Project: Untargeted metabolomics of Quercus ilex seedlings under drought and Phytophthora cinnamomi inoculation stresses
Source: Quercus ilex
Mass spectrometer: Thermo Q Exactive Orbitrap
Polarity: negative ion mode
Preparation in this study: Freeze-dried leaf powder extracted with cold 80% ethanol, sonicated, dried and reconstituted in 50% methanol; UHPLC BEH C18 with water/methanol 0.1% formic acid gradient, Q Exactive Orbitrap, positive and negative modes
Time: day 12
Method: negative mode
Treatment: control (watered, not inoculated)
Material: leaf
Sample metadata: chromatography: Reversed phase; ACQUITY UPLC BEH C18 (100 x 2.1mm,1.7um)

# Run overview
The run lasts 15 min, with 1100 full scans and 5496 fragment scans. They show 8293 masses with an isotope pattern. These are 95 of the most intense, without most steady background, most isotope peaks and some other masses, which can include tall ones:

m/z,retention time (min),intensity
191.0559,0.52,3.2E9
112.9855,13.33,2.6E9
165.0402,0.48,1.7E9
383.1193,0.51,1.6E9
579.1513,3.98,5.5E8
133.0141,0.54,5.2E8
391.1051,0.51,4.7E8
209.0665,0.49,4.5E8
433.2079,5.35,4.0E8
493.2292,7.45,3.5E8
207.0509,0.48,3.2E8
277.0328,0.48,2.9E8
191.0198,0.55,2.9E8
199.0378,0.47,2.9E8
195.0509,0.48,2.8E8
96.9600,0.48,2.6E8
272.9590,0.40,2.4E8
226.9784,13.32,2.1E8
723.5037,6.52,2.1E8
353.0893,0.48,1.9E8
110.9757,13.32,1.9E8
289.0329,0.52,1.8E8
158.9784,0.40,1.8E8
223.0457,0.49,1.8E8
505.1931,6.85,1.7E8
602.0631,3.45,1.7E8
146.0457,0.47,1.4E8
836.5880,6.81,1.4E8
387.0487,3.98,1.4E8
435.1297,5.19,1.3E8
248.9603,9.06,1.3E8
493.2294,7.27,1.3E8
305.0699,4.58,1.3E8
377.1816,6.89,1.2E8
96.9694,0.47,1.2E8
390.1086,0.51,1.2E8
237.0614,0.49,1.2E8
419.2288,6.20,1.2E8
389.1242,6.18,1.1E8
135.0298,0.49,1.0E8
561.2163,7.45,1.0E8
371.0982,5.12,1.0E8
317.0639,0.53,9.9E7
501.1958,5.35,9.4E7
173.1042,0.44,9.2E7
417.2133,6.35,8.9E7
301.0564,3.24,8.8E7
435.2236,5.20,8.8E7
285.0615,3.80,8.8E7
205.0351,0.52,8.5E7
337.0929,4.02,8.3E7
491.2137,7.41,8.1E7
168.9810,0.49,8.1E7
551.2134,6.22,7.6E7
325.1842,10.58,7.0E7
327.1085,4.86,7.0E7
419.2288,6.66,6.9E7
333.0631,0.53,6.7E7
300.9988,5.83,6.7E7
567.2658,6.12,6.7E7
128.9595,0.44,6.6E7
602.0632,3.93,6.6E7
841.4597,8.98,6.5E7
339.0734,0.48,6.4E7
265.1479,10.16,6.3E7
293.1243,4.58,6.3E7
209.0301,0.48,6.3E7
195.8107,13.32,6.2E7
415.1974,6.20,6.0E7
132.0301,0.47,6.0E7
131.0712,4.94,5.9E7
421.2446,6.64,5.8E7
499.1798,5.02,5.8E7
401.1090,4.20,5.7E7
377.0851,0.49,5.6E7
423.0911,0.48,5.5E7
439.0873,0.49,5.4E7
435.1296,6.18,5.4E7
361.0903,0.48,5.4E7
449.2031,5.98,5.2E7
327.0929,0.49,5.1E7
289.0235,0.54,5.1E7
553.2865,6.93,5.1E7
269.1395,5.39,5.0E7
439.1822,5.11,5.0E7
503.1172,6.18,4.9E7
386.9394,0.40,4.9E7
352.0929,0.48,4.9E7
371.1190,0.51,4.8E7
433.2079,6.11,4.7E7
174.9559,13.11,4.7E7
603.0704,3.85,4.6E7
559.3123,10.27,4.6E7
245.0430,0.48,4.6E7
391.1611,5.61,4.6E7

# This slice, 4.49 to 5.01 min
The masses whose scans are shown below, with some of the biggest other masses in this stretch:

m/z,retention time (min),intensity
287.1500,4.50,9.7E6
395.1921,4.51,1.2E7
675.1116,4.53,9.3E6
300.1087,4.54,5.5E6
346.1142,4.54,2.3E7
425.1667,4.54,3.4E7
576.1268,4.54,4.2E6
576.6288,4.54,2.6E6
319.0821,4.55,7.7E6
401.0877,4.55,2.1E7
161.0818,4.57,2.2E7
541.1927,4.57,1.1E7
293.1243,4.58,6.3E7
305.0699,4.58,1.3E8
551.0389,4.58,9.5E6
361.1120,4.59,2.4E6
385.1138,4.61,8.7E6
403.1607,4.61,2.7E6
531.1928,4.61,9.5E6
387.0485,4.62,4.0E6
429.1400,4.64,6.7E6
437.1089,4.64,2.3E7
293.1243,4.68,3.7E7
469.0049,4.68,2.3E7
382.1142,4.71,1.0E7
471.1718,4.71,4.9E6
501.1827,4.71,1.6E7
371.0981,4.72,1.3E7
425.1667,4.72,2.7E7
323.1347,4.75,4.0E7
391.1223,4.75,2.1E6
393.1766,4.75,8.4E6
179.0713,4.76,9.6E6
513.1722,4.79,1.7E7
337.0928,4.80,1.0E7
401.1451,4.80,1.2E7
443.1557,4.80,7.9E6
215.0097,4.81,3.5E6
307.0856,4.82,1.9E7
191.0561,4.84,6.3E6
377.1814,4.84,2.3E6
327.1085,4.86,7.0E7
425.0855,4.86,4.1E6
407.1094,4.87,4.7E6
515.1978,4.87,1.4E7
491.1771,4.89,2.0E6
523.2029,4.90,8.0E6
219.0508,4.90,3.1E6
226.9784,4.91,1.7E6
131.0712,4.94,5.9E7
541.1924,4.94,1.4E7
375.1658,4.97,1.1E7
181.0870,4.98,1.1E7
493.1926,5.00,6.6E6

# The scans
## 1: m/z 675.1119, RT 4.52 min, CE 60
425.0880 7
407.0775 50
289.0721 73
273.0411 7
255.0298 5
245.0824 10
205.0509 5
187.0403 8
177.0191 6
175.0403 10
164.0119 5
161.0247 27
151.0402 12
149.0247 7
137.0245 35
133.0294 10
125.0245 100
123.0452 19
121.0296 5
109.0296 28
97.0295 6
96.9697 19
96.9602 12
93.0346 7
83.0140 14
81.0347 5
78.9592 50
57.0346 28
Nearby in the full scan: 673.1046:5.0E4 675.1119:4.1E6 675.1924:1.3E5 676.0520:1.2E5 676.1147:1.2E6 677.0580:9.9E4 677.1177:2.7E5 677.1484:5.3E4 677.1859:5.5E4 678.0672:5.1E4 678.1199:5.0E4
Ranked ion formulas (unconfirmed): C30H28O16P-, score 0.76. If right, neutral C30H29O16P, [M-H]-. If C30H28O16P-: assigned ions: 425.0880 C22H17O9-, 407.0775 C22H15O8-, 289.0721 C15H13O6-, 273.0411 C14H9O6-, 245.0824 C14H13O4-, 205.0509 C11H9O4-, 187.0403 C11H7O3-, 177.0191 C9H5O4-, 175.0403 C10H7O3-, 161.0247 C9H5O3-, 151.0402 C8H7O3-, 149.0247 C8H5O3-, 137.0245 C7H5O3-, 133.0294 C8H5O2-, 125.0245 C6H5O3-, 123.0452 C7H7O2-, 121.0296 C7H5O2-, 109.0296 C6H5O2-, 97.0295 C5H5O2-, 96.9697 H2O4P-, 93.0346 C6H5O-, 83.0140 C4H3O2-, 81.0347 C5H5O-, 78.9592 O3P-, 57.0346 C3H5O-.

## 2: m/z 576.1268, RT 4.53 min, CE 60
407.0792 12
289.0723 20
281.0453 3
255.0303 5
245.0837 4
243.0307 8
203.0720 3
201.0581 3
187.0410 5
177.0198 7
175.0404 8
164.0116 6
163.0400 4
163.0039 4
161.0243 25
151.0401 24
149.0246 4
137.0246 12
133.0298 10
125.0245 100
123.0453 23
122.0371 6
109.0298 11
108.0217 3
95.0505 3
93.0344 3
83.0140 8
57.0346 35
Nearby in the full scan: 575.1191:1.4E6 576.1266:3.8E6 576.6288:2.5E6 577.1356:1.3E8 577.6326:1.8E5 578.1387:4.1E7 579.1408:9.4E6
Small ions: 125.0245 C6H5O3-, 123.0453 C7H7O2-, 109.0298 C6H5O2-, 83.0140 C4H3O2-, 57.0346 C3H5O-.

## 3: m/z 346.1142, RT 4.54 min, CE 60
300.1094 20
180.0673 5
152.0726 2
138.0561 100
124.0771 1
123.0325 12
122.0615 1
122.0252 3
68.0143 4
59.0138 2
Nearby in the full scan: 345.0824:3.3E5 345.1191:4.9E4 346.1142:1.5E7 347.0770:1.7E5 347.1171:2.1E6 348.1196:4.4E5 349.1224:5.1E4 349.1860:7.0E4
The ion is C14H20NO9-.
Fragment ions:
  m/z 123.0325 C6H5NO2-•
  m/z 138.0561 C7H8NO2-
  m/z 180.0673 C9H10NO3-
  m/z 300.1094 C13H18NO7- (CH2O2 lost)

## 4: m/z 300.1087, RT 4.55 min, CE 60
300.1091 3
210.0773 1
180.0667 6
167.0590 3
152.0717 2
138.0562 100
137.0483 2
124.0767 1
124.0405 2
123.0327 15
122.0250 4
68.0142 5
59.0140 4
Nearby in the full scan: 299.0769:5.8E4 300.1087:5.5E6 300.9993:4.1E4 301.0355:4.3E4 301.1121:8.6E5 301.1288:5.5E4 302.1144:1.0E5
Appears at about the same time as scan 3, whose fragments include this mass, so it may be a piece broken off in the ion source. From this scan alone: The ion is C13H18NO7-.
Fragment ions:
  m/z 59.0140 C2H3O2-
  m/z 68.0142 C3H2NO-
  m/z 122.0250 C6H4NO2-
  m/z 123.0327 C6H5NO2-•
  m/z 138.0562 C7H8NO2-
  m/z 180.0667 C9H10NO3-
  m/z 300.1091 C13H18NO7- precursor

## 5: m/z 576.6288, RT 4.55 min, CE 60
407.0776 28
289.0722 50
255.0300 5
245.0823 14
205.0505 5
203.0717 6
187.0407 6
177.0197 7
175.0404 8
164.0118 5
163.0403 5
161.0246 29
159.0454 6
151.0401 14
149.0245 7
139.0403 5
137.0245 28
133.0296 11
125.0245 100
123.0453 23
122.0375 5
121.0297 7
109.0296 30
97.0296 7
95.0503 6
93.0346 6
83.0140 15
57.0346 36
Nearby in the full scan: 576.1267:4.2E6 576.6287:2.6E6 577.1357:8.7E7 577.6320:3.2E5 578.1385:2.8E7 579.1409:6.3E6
Small ions: 125.0245 C6H5O3-, 123.0453 C7H7O2-, 109.0296 C6H5O2-, 97.0296 C5H5O2-, 95.0503 C6H7O-, 93.0346 C6H5O-, 83.0140 C4H3O2-, 57.0346 C3H5O-.

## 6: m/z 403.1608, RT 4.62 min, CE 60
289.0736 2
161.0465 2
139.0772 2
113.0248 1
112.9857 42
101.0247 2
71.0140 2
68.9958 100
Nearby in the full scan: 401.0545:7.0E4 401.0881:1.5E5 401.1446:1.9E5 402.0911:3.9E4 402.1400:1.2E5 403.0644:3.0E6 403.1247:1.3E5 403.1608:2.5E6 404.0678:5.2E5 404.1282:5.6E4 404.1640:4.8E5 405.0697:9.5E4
Best ion formula, uncertain: C18H27O10-. Some main peaks are unassigned, so the spectrum may be mixed. The spectrum may be mixed.

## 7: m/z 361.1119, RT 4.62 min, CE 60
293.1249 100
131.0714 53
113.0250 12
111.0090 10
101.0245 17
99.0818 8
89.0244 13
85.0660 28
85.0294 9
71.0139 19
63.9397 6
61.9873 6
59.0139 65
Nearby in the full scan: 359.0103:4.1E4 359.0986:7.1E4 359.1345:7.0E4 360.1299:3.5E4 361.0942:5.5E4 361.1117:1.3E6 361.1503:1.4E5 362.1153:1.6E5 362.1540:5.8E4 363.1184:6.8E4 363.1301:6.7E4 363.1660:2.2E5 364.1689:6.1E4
Small ions: 131.0714 C6H11O3-, 111.0090 C5H3O3-, 101.0245 C4H5O3-, 99.0818 C6H11O-, 89.0244 C3H5O3-, 85.0660 C5H9O-, 85.0294 C4H5O2-, 71.0139 C3H3O2-, 59.0139 C2H3O2-.

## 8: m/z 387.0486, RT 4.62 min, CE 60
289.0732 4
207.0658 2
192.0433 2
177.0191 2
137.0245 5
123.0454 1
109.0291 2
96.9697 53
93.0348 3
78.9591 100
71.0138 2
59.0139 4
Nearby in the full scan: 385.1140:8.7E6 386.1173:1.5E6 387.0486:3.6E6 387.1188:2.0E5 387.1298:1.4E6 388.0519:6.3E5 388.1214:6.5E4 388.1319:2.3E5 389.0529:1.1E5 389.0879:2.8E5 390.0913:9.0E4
Likely formula C15H17O10P ([M-H]-, ion C15H16O10P-).
Fragment ions:
  m/z 59.0139 C2H3O2-
  m/z 78.9591 O3P-
  m/z 96.9697 H2O4P-
  m/z 137.0245 C7H5O3-

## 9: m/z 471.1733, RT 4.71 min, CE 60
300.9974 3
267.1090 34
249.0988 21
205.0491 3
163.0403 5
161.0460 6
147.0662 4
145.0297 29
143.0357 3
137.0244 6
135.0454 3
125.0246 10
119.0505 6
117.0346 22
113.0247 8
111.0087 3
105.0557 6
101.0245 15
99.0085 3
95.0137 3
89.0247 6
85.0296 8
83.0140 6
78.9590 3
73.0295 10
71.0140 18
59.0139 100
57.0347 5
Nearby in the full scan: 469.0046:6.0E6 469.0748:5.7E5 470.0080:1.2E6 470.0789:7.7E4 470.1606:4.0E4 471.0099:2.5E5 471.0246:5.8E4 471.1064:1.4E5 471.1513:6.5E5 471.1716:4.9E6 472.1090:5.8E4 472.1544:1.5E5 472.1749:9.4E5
Best ion formula, uncertain: C18H31O14-. This ion alone may not settle the call.
Fragment ions:
  m/z 57.0347 C3H5O-
  m/z 59.0139 C2H3O2-
  m/z 71.0140 C3H3O2-
  m/z 73.0295 C3H5O2-
  m/z 83.0140 C4H3O2-
  m/z 85.0296 C4H5O2-
  m/z 89.0247 C3H5O3-
  m/z 101.0245 C4H5O3-
  m/z 105.0557 C4H9O3-
  m/z 113.0247 C5H5O3-
  m/z 117.0346 C8H5O-
  m/z 119.0505 C8H7O-
  m/z 125.0246 C6H5O3-
  m/z 137.0244 C7H5O3-
  m/z 145.0297 C9H5O2-
  m/z 161.0460 C6H9O5-
  m/z 163.0403 C9H7O3-
  m/z 249.0988 C10H17O7-
  m/z 267.1090 C10H19O8-

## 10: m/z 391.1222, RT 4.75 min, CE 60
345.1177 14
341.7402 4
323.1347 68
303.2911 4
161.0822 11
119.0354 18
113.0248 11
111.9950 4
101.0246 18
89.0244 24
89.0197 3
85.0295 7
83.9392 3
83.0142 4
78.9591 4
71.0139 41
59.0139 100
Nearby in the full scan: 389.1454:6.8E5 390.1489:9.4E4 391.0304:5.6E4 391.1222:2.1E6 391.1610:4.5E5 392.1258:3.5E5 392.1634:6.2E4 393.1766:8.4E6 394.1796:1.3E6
Best ion formula, uncertain: C14H24NaO11-. This ion alone may not settle the call.
Fragment ions:
  m/z 59.0139 C2H3O2-
  m/z 71.0139 C3H3O2-
  m/z 85.0295 C4H5O2-
  m/z 89.0244 C3H5O3-
  m/z 101.0246 C4H5O3-
  m/z 113.0248 C5H5O3-
  m/z 119.0354 C4H7O4-
  m/z 161.0822 C7H13O4-
  m/z 323.1347 C13H23O9- (CHNaO2 lost)
  m/z 345.1177 C13H22NaO9- (CH2O2 lost)

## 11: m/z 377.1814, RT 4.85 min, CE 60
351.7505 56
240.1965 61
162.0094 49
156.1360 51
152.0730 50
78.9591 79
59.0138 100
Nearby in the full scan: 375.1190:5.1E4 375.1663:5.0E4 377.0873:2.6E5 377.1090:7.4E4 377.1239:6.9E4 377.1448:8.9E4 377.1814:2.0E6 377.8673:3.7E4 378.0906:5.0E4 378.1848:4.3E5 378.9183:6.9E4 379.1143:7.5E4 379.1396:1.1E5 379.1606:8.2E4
The ion is C17H29O9-. This ion alone may not settle the call. Some main peaks are unassigned, so the spectrum may be mixed.

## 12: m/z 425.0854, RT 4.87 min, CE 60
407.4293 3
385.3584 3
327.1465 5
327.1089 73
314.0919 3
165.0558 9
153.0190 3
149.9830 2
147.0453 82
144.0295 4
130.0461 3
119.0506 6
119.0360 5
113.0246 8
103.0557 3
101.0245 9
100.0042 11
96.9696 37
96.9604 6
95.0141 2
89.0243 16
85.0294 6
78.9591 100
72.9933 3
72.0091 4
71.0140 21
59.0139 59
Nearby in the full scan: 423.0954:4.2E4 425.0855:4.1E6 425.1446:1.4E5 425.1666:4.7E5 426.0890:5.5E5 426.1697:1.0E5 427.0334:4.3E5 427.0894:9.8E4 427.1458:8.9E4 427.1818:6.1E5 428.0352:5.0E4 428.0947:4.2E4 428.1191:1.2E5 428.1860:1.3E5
Ion C15H22O12P-; neutral C15H23O12P, RDBE 5; structure open.
Fragment ions:
  m/z 59.0139 C2H3O2-
  m/z 71.0140 C3H3O2-
  m/z 78.9591 O3P-
  m/z 85.0294 C4H5O2-
  m/z 89.0243 C3H5O3-
  m/z 96.9696 H2O4P-
  m/z 101.0245 C4H5O3-
  m/z 113.0246 C5H5O3-
  m/z 119.0360 C4H7O4-
  m/z 119.0506 C8H7O-
  m/z 147.0453 C9H7O2-
  m/z 165.0558 C9H9O3-
  m/z 327.1089 C15H19O8- (H3PO4 lost)

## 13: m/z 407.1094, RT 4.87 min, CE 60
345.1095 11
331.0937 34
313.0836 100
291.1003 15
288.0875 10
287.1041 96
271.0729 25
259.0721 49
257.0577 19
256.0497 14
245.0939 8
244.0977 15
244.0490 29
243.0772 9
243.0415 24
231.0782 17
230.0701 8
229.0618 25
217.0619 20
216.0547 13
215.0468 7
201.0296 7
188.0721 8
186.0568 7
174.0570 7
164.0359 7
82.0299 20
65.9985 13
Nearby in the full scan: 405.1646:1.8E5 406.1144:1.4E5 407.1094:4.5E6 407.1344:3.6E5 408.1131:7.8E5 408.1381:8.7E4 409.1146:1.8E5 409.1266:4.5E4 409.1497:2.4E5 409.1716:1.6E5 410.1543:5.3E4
Likely formula C18H20N2O9 ([M-H]-, ion C18H19N2O9-).
Fragment ions:
  m/z 65.9985 C3NO-
  m/z 82.0299 C4H4NO-
  m/z 164.0359 C8H6NO3-
  m/z 174.0570 C10H8NO2-
  m/z 186.0568 C11H8NO2-
  m/z 188.0721 C11H10NO2-
  m/z 215.0468 C11H7N2O3-
  m/z 216.0547 C11H8N2O3-•
  m/z 217.0619 C11H9N2O3-
  m/z 229.0618 C12H9N2O3-
  m/z 231.0782 C12H11N2O3-
  m/z 243.0415 C12H7N2O4-
  m/z 243.0772 C13H11N2O3-
  m/z 244.0490 C12H8N2O4-•
  m/z 244.0977 C14H14NO3-
  m/z 245.0939 C13H13N2O3-
  m/z 256.0497 C13H8N2O4-•
  m/z 257.0577 C13H9N2O4-
  m/z 259.0721 C13H11N2O4-
  m/z 271.0729 C14H11N2O4-
  m/z 287.1041 C15H15N2O4-
  m/z 288.0875 C15H14NO5-
  m/z 313.0836 C16H13N2O5- (C2H6O4 lost)
  m/z 331.0937 C16H15N2O6- (C2H4O3 lost)
  m/z 345.1095 C17H17N2O6- (CH2O3 lost)

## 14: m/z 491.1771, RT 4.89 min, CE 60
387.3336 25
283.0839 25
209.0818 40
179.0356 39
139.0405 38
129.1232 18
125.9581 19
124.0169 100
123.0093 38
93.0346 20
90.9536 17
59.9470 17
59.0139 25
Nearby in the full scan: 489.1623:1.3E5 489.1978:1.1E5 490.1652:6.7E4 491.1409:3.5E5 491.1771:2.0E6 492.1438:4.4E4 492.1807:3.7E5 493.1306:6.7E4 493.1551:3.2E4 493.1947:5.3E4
Level 4: C21H31O13-.
Fragment ions:
  m/z 59.0139 C2H3O2-
  m/z 93.0346 C6H5O-
  m/z 124.0169 C6H4O3-•
  m/z 139.0405 C7H7O3-
  m/z 179.0356 C9H7O4-
  m/z 209.0818 C11H13O4-

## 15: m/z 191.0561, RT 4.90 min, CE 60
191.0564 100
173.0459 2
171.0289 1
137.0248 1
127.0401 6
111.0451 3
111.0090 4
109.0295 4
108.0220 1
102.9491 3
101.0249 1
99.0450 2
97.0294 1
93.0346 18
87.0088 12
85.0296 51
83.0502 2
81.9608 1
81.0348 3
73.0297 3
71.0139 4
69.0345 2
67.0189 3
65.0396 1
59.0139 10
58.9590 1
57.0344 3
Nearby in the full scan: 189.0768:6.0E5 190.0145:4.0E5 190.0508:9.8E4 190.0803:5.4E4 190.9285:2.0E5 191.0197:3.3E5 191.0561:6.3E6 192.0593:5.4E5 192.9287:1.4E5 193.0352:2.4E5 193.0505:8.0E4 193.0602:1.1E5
[M-H]-, C7H12O6, O=C(O)C1(O)CC(O)C(O)C(O)C1, Quinic acid [level 2]. Belongs to Organooxygen compounds.
Fragment ions:
  m/z 57.0344 C3H5O-
  m/z 59.0139 C2H3O2- acetate or sugar cross-ring ion
  m/z 67.0189 C4H3O-
  m/z 69.0345 C4H5O-
  m/z 71.0139 C3H3O2-
  m/z 73.0297 C3H5O2-
  m/z 81.0348 C5H5O-
  m/z 83.0502 C5H7O-
  m/z 85.0296 C4H5O2-
  m/z 87.0088 C3H3O3-
  m/z 93.0346 C6H5O-
  m/z 97.0294 C5H5O2- (C2H6O4 lost)
  m/z 99.0450 C5H7O2- (C2H4O4 lost)
  m/z 101.0249 C4H5O3- (C3H6O3 lost)
  m/z 109.0295 C6H5O2-
  m/z 111.0451 C6H7O2- (CH4O4 lost)
  m/z 127.0401 C6H7O3- (CH2O2 + H2O lost)
  m/z 137.0248 C7H5O3- (3 H2O lost)
  m/z 173.0459 C7H9O5- (H2O lost)
  m/z 191.0564 C7H11O6- precursor

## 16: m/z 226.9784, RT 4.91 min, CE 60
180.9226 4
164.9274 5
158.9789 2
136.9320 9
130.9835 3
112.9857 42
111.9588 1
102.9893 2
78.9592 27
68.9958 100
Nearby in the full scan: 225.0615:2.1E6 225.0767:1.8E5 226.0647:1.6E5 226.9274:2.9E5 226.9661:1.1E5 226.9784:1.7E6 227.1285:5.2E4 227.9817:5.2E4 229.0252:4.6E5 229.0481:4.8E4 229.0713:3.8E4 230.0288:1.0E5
The ion is C4HF6O4-. Class: Carboxylic acids and derivatives.
Fragment ions:
  m/z 68.9958 CF3-
  m/z 112.9857 C2F3O2-

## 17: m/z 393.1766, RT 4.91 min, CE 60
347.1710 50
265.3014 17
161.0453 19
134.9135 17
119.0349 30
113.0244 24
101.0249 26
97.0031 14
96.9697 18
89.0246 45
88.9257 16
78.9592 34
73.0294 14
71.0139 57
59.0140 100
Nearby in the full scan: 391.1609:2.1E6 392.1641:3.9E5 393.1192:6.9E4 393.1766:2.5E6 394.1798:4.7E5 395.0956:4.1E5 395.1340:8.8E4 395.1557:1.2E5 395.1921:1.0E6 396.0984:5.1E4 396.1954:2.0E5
The ion is C17H29O10-.
Fragment ions:
  m/z 59.0140 C2H3O2-
  m/z 71.0139 C3H3O2-
  m/z 73.0294 C3H5O2-
  m/z 89.0246 C3H5O3-
  m/z 101.0249 C4H5O3-
  m/z 113.0244 C5H5O3-
  m/z 119.0349 C4H7O4-
  m/z 161.0453 C6H9O5-
  m/z 347.1710 C16H27O8- (CH2O2 lost)

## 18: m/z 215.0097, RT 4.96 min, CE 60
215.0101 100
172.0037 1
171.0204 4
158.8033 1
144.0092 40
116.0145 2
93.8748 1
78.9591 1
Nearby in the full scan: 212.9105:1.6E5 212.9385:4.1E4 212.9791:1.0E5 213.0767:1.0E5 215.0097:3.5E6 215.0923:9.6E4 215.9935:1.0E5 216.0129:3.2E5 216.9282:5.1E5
Likely formula C10H4N2O4 ([M-H]-, ion C10H3N2O4-).
Candidates for C10H4N2O4 [M-H]-, with the chance of each:
  pyrrolo[3,4-f]isoindole-1,3,5,7-tetrone, O=c1[nH]c(=O)c2cc3c(=O)[nH]c(=O)c3cc12 0.49
  pyrrolo[3,4-e]isoindole-1,3,6,8-tetrone, O=c1[nH]c(=O)c2c1ccc1c(=O)[nH]c(=O)c12 0.11
  3,5-diiminofuro[3,4-f][2]benzofuran-1,7-dione, N=c1oc(=O)c2cc3c(=O)oc(=N)c3cc12 0.04
  something else 0.36

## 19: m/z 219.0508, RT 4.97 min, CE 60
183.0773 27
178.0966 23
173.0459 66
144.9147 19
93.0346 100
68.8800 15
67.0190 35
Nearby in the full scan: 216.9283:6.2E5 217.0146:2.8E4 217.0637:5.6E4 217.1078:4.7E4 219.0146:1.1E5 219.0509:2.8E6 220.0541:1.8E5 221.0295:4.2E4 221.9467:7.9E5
The ion is C8H11O7-.
Fragment ions:
  m/z 67.0190 C4H3O-
  m/z 93.0346 C6H5O-
  m/z 173.0459 C7H9O5- (CH2O2 lost)

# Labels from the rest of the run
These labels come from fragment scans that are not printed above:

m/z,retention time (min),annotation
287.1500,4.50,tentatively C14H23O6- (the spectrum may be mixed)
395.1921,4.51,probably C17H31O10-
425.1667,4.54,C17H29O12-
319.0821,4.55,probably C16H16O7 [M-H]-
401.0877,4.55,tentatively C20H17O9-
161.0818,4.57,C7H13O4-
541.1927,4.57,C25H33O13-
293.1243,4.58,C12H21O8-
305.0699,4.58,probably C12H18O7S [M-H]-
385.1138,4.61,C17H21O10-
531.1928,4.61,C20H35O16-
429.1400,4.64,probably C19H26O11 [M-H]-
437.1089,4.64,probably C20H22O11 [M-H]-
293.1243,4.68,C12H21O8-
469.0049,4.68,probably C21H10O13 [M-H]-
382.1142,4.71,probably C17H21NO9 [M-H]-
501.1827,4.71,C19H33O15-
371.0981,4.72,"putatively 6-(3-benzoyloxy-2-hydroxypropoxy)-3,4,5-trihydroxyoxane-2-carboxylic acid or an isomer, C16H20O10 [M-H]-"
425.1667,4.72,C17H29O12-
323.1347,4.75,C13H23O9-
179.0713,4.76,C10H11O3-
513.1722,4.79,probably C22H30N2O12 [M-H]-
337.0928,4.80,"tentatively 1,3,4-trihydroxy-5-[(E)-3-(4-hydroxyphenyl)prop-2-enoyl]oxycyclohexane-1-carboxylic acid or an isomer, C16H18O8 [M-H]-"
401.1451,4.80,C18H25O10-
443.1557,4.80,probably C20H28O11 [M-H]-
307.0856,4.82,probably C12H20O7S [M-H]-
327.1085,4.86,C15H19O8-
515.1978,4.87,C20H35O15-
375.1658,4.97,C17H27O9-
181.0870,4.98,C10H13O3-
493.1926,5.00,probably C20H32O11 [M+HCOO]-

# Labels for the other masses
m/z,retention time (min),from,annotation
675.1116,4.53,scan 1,unknown
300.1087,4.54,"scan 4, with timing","C13H18NO7-, probably an in-source fragment of the molecule that gives 346.1142 (C14H20NO9-)"
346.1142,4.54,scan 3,C14H20NO9-
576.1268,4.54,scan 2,unknown
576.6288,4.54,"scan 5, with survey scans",probably an isotope peak of 576.1268
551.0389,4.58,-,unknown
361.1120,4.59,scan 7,unknown
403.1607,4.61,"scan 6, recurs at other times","tentatively C18H27O10- (the spectrum may be mixed) (perhaps background, or a peak's tail)"
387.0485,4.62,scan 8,probably C15H17O10P [M-H]-
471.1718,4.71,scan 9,tentatively C18H31O14-
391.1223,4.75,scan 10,tentatively C14H24NaO11-
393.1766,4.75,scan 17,C17H29O10-
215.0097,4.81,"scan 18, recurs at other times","probably C10H4N2O4 [M-H]- (perhaps background, or a peak's tail)"
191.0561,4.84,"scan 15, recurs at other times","putatively Quinic acid, C7H12O6 [M-H]- (perhaps background, or a peak's tail)"
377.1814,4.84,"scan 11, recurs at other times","probably C17H29O9- (the spectrum may be mixed) (perhaps background, or a peak's tail)"
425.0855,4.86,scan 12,C15H22O12P-
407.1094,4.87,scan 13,probably C18H20N2O9 [M-H]-
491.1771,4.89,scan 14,C21H31O13-
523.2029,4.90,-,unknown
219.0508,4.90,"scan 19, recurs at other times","C8H11O7- (perhaps background, or a peak's tail)"
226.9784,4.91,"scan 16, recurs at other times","C4HF6O4- (perhaps background, or a peak's tail)"
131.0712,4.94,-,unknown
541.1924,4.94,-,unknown